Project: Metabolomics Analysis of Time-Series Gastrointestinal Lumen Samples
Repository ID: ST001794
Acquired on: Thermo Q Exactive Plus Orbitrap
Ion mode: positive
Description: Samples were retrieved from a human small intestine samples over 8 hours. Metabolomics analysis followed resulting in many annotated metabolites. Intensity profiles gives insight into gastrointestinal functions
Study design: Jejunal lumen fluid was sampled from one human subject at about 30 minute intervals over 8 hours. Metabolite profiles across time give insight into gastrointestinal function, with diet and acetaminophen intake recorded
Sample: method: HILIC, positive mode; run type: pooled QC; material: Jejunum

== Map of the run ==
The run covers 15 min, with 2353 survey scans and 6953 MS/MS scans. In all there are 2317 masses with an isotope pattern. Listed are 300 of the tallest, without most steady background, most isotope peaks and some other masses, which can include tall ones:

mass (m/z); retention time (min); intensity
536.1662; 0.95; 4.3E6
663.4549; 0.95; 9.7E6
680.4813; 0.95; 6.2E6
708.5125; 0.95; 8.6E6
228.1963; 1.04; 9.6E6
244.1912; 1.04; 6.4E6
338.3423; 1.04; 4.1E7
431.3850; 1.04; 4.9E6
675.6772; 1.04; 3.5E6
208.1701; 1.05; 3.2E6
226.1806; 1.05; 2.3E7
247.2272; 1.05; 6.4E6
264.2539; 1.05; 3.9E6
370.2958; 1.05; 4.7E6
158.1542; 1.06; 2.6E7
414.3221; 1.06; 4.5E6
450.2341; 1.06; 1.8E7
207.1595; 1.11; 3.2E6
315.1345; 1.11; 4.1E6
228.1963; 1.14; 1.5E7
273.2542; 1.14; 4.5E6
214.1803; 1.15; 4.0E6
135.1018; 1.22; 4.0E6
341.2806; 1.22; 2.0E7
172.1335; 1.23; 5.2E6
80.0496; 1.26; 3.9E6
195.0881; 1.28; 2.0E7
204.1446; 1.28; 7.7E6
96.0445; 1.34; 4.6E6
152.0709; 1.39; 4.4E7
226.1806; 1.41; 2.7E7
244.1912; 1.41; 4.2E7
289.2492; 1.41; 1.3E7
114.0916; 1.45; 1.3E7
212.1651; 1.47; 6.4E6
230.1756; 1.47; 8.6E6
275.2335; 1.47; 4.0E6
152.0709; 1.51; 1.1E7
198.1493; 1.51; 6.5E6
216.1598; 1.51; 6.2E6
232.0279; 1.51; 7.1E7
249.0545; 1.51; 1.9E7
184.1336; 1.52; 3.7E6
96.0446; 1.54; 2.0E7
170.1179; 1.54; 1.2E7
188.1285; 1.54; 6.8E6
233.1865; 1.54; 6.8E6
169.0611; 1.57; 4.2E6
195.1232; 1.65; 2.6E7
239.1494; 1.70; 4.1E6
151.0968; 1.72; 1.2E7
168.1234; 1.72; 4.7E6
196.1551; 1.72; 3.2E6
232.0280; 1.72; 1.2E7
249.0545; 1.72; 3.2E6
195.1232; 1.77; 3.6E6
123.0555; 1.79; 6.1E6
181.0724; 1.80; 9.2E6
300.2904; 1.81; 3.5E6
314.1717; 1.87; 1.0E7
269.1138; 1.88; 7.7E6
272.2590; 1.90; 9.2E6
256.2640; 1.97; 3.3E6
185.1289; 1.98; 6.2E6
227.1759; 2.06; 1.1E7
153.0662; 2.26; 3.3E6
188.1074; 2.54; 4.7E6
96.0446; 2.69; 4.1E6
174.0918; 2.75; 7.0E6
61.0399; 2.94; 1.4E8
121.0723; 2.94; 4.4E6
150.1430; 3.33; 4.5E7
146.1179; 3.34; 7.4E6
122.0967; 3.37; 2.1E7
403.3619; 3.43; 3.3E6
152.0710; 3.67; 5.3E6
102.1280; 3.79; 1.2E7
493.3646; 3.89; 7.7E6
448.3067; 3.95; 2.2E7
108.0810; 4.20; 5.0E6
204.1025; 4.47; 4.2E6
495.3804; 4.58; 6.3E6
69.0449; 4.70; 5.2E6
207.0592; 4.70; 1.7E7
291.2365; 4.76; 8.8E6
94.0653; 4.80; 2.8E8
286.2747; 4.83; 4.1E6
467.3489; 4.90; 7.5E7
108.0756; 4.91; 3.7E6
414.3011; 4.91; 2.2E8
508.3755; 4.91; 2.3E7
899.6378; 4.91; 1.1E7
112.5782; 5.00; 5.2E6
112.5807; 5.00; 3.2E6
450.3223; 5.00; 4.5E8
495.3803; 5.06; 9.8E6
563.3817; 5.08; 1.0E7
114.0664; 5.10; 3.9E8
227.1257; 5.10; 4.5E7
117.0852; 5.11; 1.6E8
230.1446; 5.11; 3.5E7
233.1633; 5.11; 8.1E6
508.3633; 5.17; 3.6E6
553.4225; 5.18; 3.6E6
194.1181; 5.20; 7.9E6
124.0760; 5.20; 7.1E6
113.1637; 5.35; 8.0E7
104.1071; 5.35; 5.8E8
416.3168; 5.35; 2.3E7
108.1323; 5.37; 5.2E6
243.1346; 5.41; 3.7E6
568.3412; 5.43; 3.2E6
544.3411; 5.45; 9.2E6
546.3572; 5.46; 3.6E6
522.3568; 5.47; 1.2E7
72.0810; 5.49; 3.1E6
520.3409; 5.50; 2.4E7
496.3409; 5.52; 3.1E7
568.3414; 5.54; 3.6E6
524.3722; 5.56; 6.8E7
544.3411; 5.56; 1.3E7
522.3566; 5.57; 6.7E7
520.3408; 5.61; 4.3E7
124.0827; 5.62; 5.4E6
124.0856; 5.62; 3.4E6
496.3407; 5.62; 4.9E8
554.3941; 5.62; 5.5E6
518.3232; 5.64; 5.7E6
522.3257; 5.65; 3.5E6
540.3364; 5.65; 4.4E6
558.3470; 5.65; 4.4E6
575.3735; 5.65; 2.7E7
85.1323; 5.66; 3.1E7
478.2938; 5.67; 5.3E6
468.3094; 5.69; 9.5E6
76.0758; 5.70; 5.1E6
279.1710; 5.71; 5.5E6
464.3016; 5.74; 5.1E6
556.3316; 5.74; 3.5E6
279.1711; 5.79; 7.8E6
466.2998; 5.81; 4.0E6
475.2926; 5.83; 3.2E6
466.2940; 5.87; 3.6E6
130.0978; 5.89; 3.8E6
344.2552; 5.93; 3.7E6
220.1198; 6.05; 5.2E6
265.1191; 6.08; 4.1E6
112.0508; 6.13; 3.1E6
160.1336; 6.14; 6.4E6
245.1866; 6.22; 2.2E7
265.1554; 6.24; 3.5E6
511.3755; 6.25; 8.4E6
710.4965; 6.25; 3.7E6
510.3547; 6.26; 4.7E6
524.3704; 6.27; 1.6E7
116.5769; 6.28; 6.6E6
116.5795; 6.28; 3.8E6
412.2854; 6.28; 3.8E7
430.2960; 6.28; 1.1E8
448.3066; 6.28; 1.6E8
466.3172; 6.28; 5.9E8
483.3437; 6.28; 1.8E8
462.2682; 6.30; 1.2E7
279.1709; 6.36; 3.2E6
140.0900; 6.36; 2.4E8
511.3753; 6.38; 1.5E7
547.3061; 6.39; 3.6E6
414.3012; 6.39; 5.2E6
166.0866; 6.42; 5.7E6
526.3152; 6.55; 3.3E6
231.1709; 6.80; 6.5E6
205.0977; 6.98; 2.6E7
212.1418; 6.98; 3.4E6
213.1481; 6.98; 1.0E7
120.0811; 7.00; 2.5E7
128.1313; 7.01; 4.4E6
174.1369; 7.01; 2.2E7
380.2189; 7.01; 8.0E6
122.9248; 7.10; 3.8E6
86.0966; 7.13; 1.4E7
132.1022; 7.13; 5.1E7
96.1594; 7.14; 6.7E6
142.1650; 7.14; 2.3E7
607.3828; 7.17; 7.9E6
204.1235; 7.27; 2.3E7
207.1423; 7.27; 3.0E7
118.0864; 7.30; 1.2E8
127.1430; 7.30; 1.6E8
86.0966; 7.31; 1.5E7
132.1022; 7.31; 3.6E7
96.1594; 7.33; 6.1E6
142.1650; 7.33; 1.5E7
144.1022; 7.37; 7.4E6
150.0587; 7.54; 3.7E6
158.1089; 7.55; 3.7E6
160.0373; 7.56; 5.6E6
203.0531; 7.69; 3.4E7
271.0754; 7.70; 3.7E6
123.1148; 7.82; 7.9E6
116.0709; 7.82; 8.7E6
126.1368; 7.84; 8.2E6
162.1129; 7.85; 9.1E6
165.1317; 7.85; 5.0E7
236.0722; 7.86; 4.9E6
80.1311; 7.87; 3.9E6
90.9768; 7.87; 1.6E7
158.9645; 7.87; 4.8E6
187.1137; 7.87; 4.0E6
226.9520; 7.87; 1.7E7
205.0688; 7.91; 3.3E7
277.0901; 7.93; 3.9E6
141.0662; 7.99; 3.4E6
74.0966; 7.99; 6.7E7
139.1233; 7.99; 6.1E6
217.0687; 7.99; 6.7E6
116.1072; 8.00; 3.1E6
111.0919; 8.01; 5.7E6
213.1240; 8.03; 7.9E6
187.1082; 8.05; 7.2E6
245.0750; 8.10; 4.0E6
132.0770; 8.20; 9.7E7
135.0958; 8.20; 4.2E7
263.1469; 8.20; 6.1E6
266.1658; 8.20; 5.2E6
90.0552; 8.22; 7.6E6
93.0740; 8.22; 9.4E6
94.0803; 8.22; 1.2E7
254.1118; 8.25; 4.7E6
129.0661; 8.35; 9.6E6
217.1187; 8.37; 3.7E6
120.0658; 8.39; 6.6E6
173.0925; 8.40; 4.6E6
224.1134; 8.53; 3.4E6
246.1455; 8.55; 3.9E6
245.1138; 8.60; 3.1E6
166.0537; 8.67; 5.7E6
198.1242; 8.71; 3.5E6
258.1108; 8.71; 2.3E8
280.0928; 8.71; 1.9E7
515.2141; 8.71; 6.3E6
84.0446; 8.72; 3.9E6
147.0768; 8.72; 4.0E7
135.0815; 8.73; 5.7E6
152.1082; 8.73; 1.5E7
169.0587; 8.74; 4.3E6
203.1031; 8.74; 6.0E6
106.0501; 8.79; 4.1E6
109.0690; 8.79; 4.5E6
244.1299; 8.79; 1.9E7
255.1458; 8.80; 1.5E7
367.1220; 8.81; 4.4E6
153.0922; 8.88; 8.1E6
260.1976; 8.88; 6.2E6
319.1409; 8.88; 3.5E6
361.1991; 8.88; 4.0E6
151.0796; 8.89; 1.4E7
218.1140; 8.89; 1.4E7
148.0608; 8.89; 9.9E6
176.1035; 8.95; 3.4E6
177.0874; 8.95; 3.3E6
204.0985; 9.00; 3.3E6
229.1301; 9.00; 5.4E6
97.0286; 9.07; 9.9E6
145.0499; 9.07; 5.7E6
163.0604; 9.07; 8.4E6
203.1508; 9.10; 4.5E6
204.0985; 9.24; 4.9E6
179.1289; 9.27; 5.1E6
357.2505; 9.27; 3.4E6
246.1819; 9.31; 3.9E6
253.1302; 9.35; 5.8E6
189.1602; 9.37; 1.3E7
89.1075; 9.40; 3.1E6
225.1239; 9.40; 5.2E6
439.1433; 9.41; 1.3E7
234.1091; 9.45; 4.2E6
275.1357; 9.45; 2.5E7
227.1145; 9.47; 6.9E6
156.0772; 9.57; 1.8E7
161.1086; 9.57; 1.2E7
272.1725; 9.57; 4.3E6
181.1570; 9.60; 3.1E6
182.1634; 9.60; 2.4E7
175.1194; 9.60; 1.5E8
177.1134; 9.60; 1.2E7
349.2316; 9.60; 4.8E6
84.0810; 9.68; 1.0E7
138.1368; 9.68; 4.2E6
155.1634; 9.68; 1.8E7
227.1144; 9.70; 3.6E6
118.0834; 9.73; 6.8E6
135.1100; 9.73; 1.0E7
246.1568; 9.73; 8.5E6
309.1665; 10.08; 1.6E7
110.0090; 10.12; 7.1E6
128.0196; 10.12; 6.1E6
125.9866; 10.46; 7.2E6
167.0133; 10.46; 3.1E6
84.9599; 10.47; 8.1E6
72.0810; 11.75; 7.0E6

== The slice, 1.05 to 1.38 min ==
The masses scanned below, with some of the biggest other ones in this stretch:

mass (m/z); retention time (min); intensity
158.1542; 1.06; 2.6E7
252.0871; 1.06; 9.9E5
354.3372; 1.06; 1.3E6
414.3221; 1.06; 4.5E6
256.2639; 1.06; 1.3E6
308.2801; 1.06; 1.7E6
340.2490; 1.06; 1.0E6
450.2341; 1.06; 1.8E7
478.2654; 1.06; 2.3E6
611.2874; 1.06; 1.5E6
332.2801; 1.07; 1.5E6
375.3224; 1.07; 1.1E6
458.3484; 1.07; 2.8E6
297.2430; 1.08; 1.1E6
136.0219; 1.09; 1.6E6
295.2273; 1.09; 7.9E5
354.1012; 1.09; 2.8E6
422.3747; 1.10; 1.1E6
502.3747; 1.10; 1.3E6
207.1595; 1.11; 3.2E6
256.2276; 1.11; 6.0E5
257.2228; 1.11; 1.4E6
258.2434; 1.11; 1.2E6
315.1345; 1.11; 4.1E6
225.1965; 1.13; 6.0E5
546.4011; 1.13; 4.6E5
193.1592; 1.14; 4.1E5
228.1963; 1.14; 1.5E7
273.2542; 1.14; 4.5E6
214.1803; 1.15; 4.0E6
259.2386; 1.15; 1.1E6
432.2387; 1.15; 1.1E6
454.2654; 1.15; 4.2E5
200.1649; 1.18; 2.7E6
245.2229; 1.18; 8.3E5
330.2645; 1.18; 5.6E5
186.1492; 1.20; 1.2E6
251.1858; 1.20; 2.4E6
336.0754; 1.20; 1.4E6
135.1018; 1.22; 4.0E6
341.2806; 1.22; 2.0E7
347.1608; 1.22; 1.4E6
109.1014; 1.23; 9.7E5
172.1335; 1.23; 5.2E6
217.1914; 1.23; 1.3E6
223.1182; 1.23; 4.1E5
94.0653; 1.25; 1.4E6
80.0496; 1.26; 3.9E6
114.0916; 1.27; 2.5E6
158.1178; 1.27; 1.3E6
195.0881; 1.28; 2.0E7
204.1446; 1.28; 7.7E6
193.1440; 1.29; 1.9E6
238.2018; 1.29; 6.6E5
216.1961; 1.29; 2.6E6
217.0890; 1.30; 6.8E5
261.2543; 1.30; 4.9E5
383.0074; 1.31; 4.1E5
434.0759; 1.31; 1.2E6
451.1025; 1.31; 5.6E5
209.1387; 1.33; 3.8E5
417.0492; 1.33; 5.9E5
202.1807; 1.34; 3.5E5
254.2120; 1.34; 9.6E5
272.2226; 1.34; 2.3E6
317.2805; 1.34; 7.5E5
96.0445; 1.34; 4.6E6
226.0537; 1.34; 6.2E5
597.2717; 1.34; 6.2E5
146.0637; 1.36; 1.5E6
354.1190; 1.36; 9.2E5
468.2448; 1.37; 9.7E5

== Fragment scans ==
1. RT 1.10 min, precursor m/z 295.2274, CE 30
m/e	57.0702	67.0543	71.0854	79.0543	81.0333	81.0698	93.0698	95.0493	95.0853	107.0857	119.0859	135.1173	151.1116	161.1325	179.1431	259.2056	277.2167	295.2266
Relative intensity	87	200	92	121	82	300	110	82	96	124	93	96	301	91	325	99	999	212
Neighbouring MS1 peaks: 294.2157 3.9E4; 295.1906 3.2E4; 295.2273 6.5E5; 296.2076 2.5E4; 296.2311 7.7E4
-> Likely formula C18H30O3 ([M+H]+, ion C18H31O3+). Estimated probability 0.90.
Peaks: 295.2266: precursor | 277.2167: C18H29O2+ (H2O lost) | 259.2056: C18H27O+ (2 H2O lost) | 179.1431: C12H19O+ | 161.1325: C12H17+ | 151.1116: C10H15O+ | 135.1173: C10H15+ | 119.0859: C9H11+ | 107.0857: C8H11+ | 95.0853: C7H11+ | 95.0493: C6H7O+ | 93.0698: C7H9+ | 81.0698: C6H9+ | 81.0333: C5H5O+ | 79.0543: C6H7+ | 71.0854: C5H11+ | 67.0543: C5H7+ | 57.0702: C4H9+

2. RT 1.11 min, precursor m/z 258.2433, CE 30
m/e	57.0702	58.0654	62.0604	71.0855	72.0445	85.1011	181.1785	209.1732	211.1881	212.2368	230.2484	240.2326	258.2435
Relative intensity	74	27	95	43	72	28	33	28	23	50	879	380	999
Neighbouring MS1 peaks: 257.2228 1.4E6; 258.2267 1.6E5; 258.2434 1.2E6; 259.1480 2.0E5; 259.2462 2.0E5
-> Likely formula C15H31NO2 ([M+H]+, ion C15H32NO2+). Estimated probability 0.92. Class: Carboxylic acids and derivatives.
Peaks: 258.2435: precursor | 240.2326: C15H30NO+ (H2O lost) | 230.2484: C14H32NO+ (CO lost) | 212.2368: C14H30N+ (CH2O2 lost) | 72.0445: C3H6NO+ | 71.0855: C5H11+ | 62.0604: C2H8NO+ | 57.0702: C4H9+
Chance of each structure for C15H31NO2 [M+H]+: CCCCCCCCCCCCN(C=O)CCO (in silico): 20% | other: 80%

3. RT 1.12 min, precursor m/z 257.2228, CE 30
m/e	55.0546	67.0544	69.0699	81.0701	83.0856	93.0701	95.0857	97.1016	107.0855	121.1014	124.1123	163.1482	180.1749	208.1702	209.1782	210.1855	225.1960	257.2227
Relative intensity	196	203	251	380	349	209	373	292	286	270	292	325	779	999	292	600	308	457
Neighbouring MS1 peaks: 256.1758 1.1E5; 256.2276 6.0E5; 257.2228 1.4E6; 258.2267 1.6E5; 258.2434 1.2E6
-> Precursor ion composition C14H29N2O2+; no structure assigned.
Peaks: 257.2227: precursor | 225.1960: C13H25N2O+ (CH4O lost) | 210.1855: C13H24NO+ (CH5NO lost) | 208.1702: C13H22NO+ | 180.1749: C12H22N+ (C2H7NO2 lost) | 163.1482: C12H19+ | 124.1123: C8H14N+ | 121.1014: C9H13+ | 107.0855: C8H11+ | 97.1016: C7H13+ | 95.0857: C7H11+ | 93.0701: C7H9+ | 83.0856: C6H11+ | 81.0701: C6H9+ | 69.0699: C5H9+ | 67.0544: C5H7+ | 55.0546: C4H7+

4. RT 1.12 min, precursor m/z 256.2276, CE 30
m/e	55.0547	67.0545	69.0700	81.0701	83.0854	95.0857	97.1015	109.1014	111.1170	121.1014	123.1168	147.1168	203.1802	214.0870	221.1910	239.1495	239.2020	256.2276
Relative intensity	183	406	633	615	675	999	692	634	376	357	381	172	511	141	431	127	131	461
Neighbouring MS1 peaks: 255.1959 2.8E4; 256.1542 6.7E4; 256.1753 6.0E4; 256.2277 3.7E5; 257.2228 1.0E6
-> Ion formula C15H30NO2+; adduct and structure open. Estimated probability 1.00.
Peaks: 256.2276: precursor | 239.2020: C15H27O2+ (NH3 lost) | 221.1910: C15H25O+ (H2O + NH3 lost) | 203.1802: C15H23+ (2 H2O + NH3 lost) | 123.1168: C9H15+ | 121.1014: C9H13+ | 111.1170: C8H15+ | 109.1014: C8H13+ | 97.1015: C7H13+ | 95.0857: C7H11+ | 83.0854: C6H11+ | 81.0701: C6H9+ | 69.0700: C5H9+ | 67.0545: C5H7+ | 55.0547: C4H7+

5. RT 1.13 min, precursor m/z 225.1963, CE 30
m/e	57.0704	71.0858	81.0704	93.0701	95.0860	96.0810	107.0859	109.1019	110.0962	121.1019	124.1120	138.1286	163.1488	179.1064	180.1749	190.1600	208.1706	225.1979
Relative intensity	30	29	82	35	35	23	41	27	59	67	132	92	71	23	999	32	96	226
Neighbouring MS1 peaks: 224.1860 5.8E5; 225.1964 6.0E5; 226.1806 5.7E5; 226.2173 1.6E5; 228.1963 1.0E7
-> Appears at about the same time as scan 3, whose fragments include this mass, so it may be a piece broken off in the ion source. Without that clue: Ion formula C13H25N2O+; adduct and structure open. Estimated probability 0.99.
Peaks: 225.1979: precursor | 208.1706: C13H22NO+ (NH3 lost) | 180.1749: C12H22N+ (CH3NO lost) | 163.1488: C12H19+ (CH6N2O lost) | 138.1286: C9H16N+ (C4H9NO lost) | 124.1120: C8H14N+ | 121.1019: C9H13+ | 110.0962: C7H12N+ | 107.0859: C8H11+ | 81.0704: C6H9+

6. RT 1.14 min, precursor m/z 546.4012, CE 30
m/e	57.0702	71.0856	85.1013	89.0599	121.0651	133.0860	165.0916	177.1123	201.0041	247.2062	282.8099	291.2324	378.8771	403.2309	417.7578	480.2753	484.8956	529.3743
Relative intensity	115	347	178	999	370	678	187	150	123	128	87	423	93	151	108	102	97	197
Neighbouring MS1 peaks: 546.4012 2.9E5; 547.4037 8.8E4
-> Likely formula C29H52O8 ([M+NH4]+, ion C29H56NO8+). Estimated probability 0.95. Class: Phenol ethers.
Peaks: 529.3743: C29H53O8+ (NH3 lost) | 291.2324: C19H31O2+ | 247.2062: C17H27O+ | 201.0041: C7H5O7+ | 165.0916: C10H13O2+ | 121.0651: C8H9O+ | 85.1013: C6H13+ | 71.0856: C5H11+ | 57.0702: C4H9+
Chance of each structure for C29H52O8 [M+NH4]+: CCCCCCCCCc1ccc(OCCOCCOCCOCCOCCOCCOCCO)cc1: 49% | CCCCCCC(C)(C)c1ccc(OCCOCCOCCOCCOCCOCCOCCO)cc1: 6% | CCC(C)CCC(CC)c1ccc(OCCOCCOCCOCCOCCOCCOCCO)cc1: 5% | CC(C)CCCCCCc1ccc(OCCOCCOCCOCCOCCOCCOCCO)cc1: 3% | other: 37%

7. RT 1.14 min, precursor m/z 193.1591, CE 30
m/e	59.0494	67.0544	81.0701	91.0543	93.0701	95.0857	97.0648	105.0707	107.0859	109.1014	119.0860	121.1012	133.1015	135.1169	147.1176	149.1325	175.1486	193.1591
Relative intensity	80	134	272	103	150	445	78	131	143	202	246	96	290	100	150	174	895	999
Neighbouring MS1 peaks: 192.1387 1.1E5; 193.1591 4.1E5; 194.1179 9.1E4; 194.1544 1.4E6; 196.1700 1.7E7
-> Ion formula C13H21O+; adduct and structure open. May be an in-source fragment. Estimated probability 1.00.
Peaks: 193.1591: precursor | 175.1486: C13H19+ (H2O lost) | 149.1325: C11H17+ (C2H4O lost) | 147.1176: C11H15+ (C2H6O lost) | 135.1169: C10H15+ (C3H6O lost) | 133.1015: C10H13+ (C3H8O lost) | 121.1012: C9H13+ (C4H8O lost) | 119.0860: C9H11+ (C4H10O lost) | 109.1014: C8H13+ (C5H8O lost) | 107.0859: C8H11+ (C5H10O lost) | 105.0707: C8H9+ (C5H12O lost) | 97.0648: C6H9O+ (C7H12 lost) | 95.0857: C7H11+ (C6H10O lost) | 93.0701: C7H9+ | 91.0543: C7H7+ | 81.0701: C6H9+ | 67.0544: C5H7+ | 59.0494: C3H7O+

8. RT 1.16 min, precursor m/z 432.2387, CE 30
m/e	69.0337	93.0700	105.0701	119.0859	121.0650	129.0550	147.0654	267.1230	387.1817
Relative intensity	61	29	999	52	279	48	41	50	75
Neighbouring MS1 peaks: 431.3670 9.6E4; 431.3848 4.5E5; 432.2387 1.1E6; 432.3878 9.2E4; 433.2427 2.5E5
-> Tentative composition C24H34NO6+. Estimated probability 0.85.
Peaks: 387.1817: C22H27O6+ (C2H7N lost) | 267.1230: C14H19O5+ | 147.0654: C6H11O4+ | 129.0550: C6H9O3+ | 121.0650: C8H9O+ | 119.0859: C9H11+ | 105.0701: C8H9+ | 69.0337: C4H5O+

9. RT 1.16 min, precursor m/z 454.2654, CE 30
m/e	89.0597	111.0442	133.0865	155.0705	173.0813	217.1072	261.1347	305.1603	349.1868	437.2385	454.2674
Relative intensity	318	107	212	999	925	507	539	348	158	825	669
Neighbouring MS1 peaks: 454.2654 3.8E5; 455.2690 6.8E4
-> Likely formula C20H36O10 ([M+NH4]+, ion C20H40NO10+). Estimated probability 0.96.
Peaks: 454.2674: precursor | 437.2385: C20H37O10+ (NH3 lost) | 349.1868: C16H29O8+ | 305.1603: C14H25O7+ | 261.1347: C12H21O6+ | 217.1072: C10H17O5+ | 173.0813: C8H13O4+ | 155.0705: C8H11O3+ | 133.0865: C6H13O3+ | 111.0442: C6H7O2+ | 89.0597: C4H9O2+
Chance of each structure for C20H36O10 [M+NH4]+: O=C1CCCCC(=O)OCCOCCOCCOCCOCCOCCOCCO1 (in silico): 15% | other: 85%

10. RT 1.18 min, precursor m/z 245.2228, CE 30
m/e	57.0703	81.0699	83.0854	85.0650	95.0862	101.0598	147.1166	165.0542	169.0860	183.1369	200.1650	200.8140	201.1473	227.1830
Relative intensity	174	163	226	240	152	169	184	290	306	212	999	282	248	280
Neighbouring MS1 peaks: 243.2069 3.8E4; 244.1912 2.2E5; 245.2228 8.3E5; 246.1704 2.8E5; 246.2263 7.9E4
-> Ion formula C13H29N2O2+; adduct and structure open. Another ion of the same compound would help confirm this. Estimated probability 0.98.
Peaks: 200.1650: C11H22NO2+ (C2H7N lost) | 101.0598: C5H9O2+ | 95.0862: C7H11+ | 85.0650: C5H9O+ | 83.0854: C6H11+ | 81.0699: C6H9+ | 57.0703: C4H9+

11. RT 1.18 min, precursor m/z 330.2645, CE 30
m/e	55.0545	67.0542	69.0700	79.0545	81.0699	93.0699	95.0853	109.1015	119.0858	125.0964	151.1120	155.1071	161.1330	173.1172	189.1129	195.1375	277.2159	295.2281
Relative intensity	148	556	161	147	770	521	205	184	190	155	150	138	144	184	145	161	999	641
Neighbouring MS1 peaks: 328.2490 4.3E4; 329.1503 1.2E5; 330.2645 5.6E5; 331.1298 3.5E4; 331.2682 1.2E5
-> Likely formula C18H32O4 ([M+NH4]+, ion C18H36NO4+). Estimated probability 0.93.
Peaks: 295.2281: C18H31O3+ (H2O + NH3 lost) | 277.2159: C18H29O2+ (2 H2O + NH3 lost) | 189.1129: C9H17O4+ | 173.1172: C9H17O3+ | 161.1330: C12H17+ | 155.1071: C9H15O2+ | 151.1120: C10H15O+ | 125.0964: C8H13O+ | 119.0858: C9H11+ | 109.1015: C8H13+ | 95.0853: C7H11+ | 93.0699: C7H9+ | 81.0699: C6H9+ | 79.0545: C6H7+ | 69.0700: C5H9+ | 67.0542: C5H7+ | 55.0545: C4H7+

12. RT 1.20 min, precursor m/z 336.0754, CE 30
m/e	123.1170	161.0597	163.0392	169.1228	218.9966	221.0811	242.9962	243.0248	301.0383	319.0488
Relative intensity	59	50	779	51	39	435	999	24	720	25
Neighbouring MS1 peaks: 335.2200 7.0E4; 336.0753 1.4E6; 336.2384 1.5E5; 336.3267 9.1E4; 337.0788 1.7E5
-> Likely formula C12H14O8S ([M+NH4]+, ion C12H18NO8S+). Estimated probability 0.97.
Peaks: 301.0383: C12H13O7S+ (H2O + NH3 lost) | 242.9962: C9H7O6S+ | 169.1228: C10H17O2+ | 163.0392: C9H7O3+ | 161.0597: C10H9O2+ | 123.1170: C9H15+

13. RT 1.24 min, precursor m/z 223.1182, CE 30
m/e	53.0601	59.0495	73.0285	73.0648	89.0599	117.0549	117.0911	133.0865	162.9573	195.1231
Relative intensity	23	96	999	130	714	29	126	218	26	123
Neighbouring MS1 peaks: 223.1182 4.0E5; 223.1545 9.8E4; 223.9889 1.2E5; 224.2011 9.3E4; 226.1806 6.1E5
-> Ion formula C9H19O6+; adduct and structure open. Estimated probability 1.00. Class: Carboxylic acids and derivatives.
Peaks: 195.1231: C8H19O5+ (CO lost) | 133.0865: C6H13O3+ (C3H6O3 lost) | 117.0911: C6H13O2+ | 89.0599: C4H9O2+ | 73.0648: C4H9O+ | 73.0285: C3H5O2+ | 59.0495: C3H7O+

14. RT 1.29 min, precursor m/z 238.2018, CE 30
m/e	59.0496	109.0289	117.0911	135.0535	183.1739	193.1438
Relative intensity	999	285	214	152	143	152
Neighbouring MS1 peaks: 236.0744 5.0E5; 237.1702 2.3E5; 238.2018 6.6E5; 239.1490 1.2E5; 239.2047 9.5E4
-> Likely formula C11H24O4 ([M+NH4]+, ion C11H28NO4+). Estimated probability 0.77.
Peaks: 193.1438: C9H21O4+ (C2H7N lost) | 117.0911: C6H13O2+ | 59.0496: C3H7O+

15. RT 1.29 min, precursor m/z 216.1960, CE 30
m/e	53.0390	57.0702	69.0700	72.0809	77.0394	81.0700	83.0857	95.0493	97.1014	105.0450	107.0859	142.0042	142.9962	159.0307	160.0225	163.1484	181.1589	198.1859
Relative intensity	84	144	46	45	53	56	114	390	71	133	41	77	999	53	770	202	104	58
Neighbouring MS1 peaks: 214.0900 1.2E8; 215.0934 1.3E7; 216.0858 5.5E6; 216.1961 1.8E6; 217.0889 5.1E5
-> Tentative composition C12H26NO2+. Much of the strong signal is not assigned to this ion. The spectrum may be mixed.

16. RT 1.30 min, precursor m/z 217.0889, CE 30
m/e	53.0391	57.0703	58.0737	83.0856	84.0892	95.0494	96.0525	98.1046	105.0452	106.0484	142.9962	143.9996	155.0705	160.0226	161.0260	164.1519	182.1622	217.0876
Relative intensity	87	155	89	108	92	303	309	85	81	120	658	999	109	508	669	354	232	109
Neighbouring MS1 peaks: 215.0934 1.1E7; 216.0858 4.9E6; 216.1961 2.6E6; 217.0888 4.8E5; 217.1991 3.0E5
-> Reads as magnesium adduct ion (MgC4H16N3O4Na+). Estimated probability 0.55.

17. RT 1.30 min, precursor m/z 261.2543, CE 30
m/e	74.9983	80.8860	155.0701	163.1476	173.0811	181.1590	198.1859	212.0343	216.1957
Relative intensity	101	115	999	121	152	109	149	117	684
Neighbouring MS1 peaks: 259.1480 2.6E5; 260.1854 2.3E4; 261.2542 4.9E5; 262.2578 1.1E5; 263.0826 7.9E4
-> Tentative composition C14H33N2O2+. A better scan would help confirm this. Much of the strong signal is not assigned to this ion.

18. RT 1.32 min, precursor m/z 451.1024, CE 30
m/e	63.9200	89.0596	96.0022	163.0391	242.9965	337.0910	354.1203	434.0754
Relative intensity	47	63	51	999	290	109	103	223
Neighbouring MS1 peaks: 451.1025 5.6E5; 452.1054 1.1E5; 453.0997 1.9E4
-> Ion formula C16H23N2O11S+; adduct and structure open. Another ion of the same compound would help confirm this. Estimated probability 0.93.
Peaks: 434.0754: C16H20NO11S+ (NH3 lost) | 242.9965: C9H7O6S+ | 163.0391: C9H7O3+ | 89.0596: C4H9O2+

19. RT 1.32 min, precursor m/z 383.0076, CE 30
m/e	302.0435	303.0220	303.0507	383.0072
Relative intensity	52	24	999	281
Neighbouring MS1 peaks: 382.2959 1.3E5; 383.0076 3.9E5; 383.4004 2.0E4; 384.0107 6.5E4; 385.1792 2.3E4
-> Likely formula C15H10O10S ([M+H]+, ion C15H11O10S+). Estimated probability 0.70. Class: Flavonoids.
Peaks: 383.0072: precursor | 303.0507: C15H11O7+ (SO3 lost)
Chance of each structure for C15H10O10S [M+H]+: Quercetin 3-O-sulfate, O=c1c(OS(=O)(=O)O)c(-c2ccc(O)c(O)c2)oc2cc(O)cc(O)c12: 46% | quercetin 3'-sulfate, O=c1c(O)c(-c2ccc(O)c(OS(=O)(=O)O)c2)oc2cc(O)cc(O)c12: 6% | Quercetin 7-O-sulfate, O=c1c(O)c(-c2ccc(O)c(O)c2)oc2cc(OS(=O)(=O)O)cc(O)c12: 5% | other: 43%

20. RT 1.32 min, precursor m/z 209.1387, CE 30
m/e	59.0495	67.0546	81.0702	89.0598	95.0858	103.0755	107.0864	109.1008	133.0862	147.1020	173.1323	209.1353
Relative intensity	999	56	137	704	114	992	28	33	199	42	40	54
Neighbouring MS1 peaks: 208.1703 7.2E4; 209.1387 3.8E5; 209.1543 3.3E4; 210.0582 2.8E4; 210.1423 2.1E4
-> Likely COCCOCCOCCOCCO (C9H20O5, [M+H]+). Estimated probability 0.82. Class: Organooxygen compounds.
Peaks: 147.1020: C7H15O3+ (*CCOCCOCCOC) | 133.0862: C6H13O3+ (C3H8O2 lost) | 103.0755: C5H11O2+ (*CCOCCOC) | 95.0858: C7H11+ | 89.0598: C4H9O2+ | 81.0702: C6H9+ | 67.0546: C5H7+ | 59.0495: C3H7O+
Chance of each structure for C9H20O5 [M+H]+: COCCOCCOCCOCCO: 82% | other: 18%

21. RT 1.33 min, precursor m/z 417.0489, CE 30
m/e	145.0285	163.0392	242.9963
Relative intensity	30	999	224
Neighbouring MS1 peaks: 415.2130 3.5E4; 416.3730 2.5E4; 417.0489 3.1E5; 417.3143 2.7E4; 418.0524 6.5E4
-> Ion formula C16H17O11S+; adduct and structure open. Estimated probability 0.97.
Peaks: 242.9963: C9H7O6S+ | 163.0392: C9H7O3+

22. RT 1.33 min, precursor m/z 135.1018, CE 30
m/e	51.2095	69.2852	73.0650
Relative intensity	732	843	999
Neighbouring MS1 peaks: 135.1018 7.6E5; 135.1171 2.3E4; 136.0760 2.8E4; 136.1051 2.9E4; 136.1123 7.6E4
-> Ion formula C6H15O3+; adduct and structure open. A better scan would help confirm this.

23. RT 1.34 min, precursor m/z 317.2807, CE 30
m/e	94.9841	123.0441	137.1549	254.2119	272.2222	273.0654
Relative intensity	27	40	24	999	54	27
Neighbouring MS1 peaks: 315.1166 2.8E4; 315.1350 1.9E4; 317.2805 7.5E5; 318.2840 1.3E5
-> Tentative composition C17H37N2O3+. Estimated probability 0.84.
Peaks: 272.2222: C15H30NO3+ (C2H7N lost) | 254.2119: C15H28NO2+ | 123.0441: C7H7O2+

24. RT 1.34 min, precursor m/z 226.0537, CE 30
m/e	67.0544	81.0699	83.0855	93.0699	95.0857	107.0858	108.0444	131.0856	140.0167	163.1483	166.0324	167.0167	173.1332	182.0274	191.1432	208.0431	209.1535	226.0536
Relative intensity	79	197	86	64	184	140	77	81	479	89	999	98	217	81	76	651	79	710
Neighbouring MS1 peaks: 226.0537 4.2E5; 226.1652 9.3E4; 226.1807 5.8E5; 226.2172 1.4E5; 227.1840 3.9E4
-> Tentative composition C10H12NO3S+. Estimated probability 0.70. The spectrum may be mixed.
Peaks: 226.0536: precursor | 208.0431: C10H10NO2S+ (H2O lost) | 182.0274: C8H8NO2S+ (C2H4O lost) | 167.0167: C8H7O2S+ (C2H5NO lost) | 166.0324: C8H8NOS+ (C2H4O2 lost) | 140.0167: C6H6NOS+ (C4H6O2 lost) | 131.0856: C10H11+ (HNO3S lost) | 108.0444: C6H6NO+ | 107.0858: C8H11+ | 95.0857: C7H11+ | 93.0699: C7H9+ | 81.0699: C6H9+ | 67.0544: C5H7+

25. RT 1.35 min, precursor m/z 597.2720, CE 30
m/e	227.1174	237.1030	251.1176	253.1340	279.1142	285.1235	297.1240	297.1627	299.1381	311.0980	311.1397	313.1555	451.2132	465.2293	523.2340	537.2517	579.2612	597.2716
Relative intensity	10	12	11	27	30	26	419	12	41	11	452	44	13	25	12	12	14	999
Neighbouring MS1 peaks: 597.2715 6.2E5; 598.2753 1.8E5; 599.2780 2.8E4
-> Likely formula C34H36N4O6 ([M+H]+, ion C34H37N4O6+). Estimated probability 0.89. Class: Tetrapyrroles and derivatives.
Peaks: 597.2716: precursor | 465.2293: C29H29N4O2+ | 313.1555: C18H21N2O3+ | 311.1397: C18H19N2O3+ | 297.1240: C17H17N2O3+ | 285.1235: C16H17N2O3+ | 279.1142: C17H15N2O2+ | 253.1340: C16H17N2O+
Chance of each structure for C34H36N4O6 [M+H]+: C=CC1=C(C)C(C=c2[nH]c(=Cc3[nH]c(C=C4NC(=O)C(C)=C4C=C)c(C)c3CCC(=O)O)c(CCC(=O)OC)c2C)=NC1=O (in silico): 5% | C=CC1=C(C)C(C=c2[nH]c(=Cc3[nH]c(C=C4NC(=O)C(C)=C4C=C)c(C)c3CCC(=O)OC)c(CCC(=O)O)c2C)=NC1=O (in silico): 5% | other: 90%

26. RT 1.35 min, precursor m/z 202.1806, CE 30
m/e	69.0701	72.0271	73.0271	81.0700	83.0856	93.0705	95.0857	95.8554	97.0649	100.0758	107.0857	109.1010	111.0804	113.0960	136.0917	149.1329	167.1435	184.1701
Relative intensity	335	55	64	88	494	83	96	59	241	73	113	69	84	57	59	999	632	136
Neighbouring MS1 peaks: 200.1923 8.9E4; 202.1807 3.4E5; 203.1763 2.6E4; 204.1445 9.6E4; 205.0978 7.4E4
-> Ion formula C11H24NO2+; adduct and structure open. Estimated probability 0.99.
Peaks: 184.1701: C11H22NO+ (H2O lost) | 167.1435: C11H19O+ (H2O + NH3 lost) | 149.1329: C11H17+ (2 H2O + NH3 lost) | 113.0960: C7H13O+ (C4H11NO lost) | 111.0804: C7H11O+ | 109.1010: C8H13+ | 107.0857: C8H11+ | 100.0758: C5H10NO+ | 97.0649: C6H9O+ | 95.0857: C7H11+ | 93.0705: C7H9+ | 83.0856: C6H11+ | 81.0700: C6H9+ | 69.0701: C5H9+

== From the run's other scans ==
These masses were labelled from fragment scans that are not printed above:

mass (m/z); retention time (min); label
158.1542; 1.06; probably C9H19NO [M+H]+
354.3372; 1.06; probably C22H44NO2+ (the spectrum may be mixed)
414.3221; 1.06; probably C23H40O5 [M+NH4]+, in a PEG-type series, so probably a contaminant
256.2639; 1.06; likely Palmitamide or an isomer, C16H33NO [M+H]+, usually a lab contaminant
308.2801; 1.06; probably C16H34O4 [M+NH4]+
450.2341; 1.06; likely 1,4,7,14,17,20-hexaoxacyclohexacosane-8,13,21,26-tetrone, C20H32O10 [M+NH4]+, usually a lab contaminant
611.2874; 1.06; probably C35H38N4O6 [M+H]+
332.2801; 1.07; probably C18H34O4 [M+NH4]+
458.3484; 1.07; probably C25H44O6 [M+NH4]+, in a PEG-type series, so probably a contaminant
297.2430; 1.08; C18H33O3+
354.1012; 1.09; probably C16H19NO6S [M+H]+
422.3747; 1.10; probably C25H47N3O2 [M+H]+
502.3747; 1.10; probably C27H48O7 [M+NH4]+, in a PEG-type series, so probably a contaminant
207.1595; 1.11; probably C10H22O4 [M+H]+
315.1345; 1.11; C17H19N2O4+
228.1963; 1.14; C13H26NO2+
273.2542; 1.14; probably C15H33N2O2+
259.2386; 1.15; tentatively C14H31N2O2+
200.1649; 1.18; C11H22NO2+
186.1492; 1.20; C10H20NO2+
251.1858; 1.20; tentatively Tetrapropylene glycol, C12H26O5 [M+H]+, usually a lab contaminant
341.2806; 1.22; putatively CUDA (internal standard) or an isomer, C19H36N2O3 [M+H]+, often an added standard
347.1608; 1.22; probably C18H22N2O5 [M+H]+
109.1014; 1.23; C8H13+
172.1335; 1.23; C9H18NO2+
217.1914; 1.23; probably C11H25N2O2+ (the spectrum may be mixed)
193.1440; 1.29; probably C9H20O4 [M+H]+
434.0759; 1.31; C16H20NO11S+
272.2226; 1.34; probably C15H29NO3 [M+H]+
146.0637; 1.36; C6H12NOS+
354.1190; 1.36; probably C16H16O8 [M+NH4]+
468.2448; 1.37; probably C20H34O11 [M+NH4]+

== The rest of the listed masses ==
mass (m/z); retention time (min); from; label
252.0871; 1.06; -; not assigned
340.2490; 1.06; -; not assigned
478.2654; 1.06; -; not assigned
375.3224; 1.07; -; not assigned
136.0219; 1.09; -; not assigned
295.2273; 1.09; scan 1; probably C18H30O3 [M+H]+
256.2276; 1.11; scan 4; C15H30NO2+
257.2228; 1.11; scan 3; C14H29N2O2+
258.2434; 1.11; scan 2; probably C15H31NO2 [M+H]+
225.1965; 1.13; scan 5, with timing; C13H25N2O+, probably an in-source fragment of the molecule that gives 257.2228 (C14H29N2O2+)
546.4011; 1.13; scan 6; probably C29H52O8 [M+NH4]+
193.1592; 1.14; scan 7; C13H21O+
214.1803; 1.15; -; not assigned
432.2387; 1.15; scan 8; tentatively C24H34NO6+
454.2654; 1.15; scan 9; probably C20H36O10 [M+NH4]+
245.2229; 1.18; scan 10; probably C13H29N2O2+
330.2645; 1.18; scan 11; probably C18H32O4 [M+NH4]+
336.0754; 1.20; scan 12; probably C12H14O8S [M+NH4]+
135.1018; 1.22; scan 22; probably C6H15O3+
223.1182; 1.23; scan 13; C9H19O6+
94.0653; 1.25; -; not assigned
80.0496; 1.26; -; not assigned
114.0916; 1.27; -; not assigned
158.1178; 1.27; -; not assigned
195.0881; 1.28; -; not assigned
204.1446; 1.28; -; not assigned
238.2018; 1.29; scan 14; probably C11H24O4 [M+NH4]+
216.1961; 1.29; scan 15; tentatively C12H26NO2+ (the spectrum may be mixed)
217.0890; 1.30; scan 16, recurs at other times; probably a magnesium adduct ion (perhaps background, or a peak's tail)
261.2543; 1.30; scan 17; tentatively C14H33N2O2+ (the spectrum may be mixed)
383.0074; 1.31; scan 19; probably C15H10O10S [M+H]+
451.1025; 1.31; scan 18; probably C16H23N2O11S+
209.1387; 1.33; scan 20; likely COCCOCCOCCOCCO, C9H20O5 [M+H]+, usually a lab contaminant
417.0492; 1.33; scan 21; C16H17O11S+
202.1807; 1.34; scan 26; C11H24NO2+
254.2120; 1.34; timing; probably [M+H-H2O]+ of the molecule that gives 272.2226 (C15H29NO3)
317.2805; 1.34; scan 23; tentatively C17H37N2O3+
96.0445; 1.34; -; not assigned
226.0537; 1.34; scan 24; tentatively C10H12NO3S+ (the spectrum may be mixed)
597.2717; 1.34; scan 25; probably C34H36N4O6 [M+H]+

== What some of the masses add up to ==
- At 1.34 min, 2 masses probably come from one molecule, C15H29NO3: 272.2226 [M+H]+ and 254.2120 [M+H-H2O]+.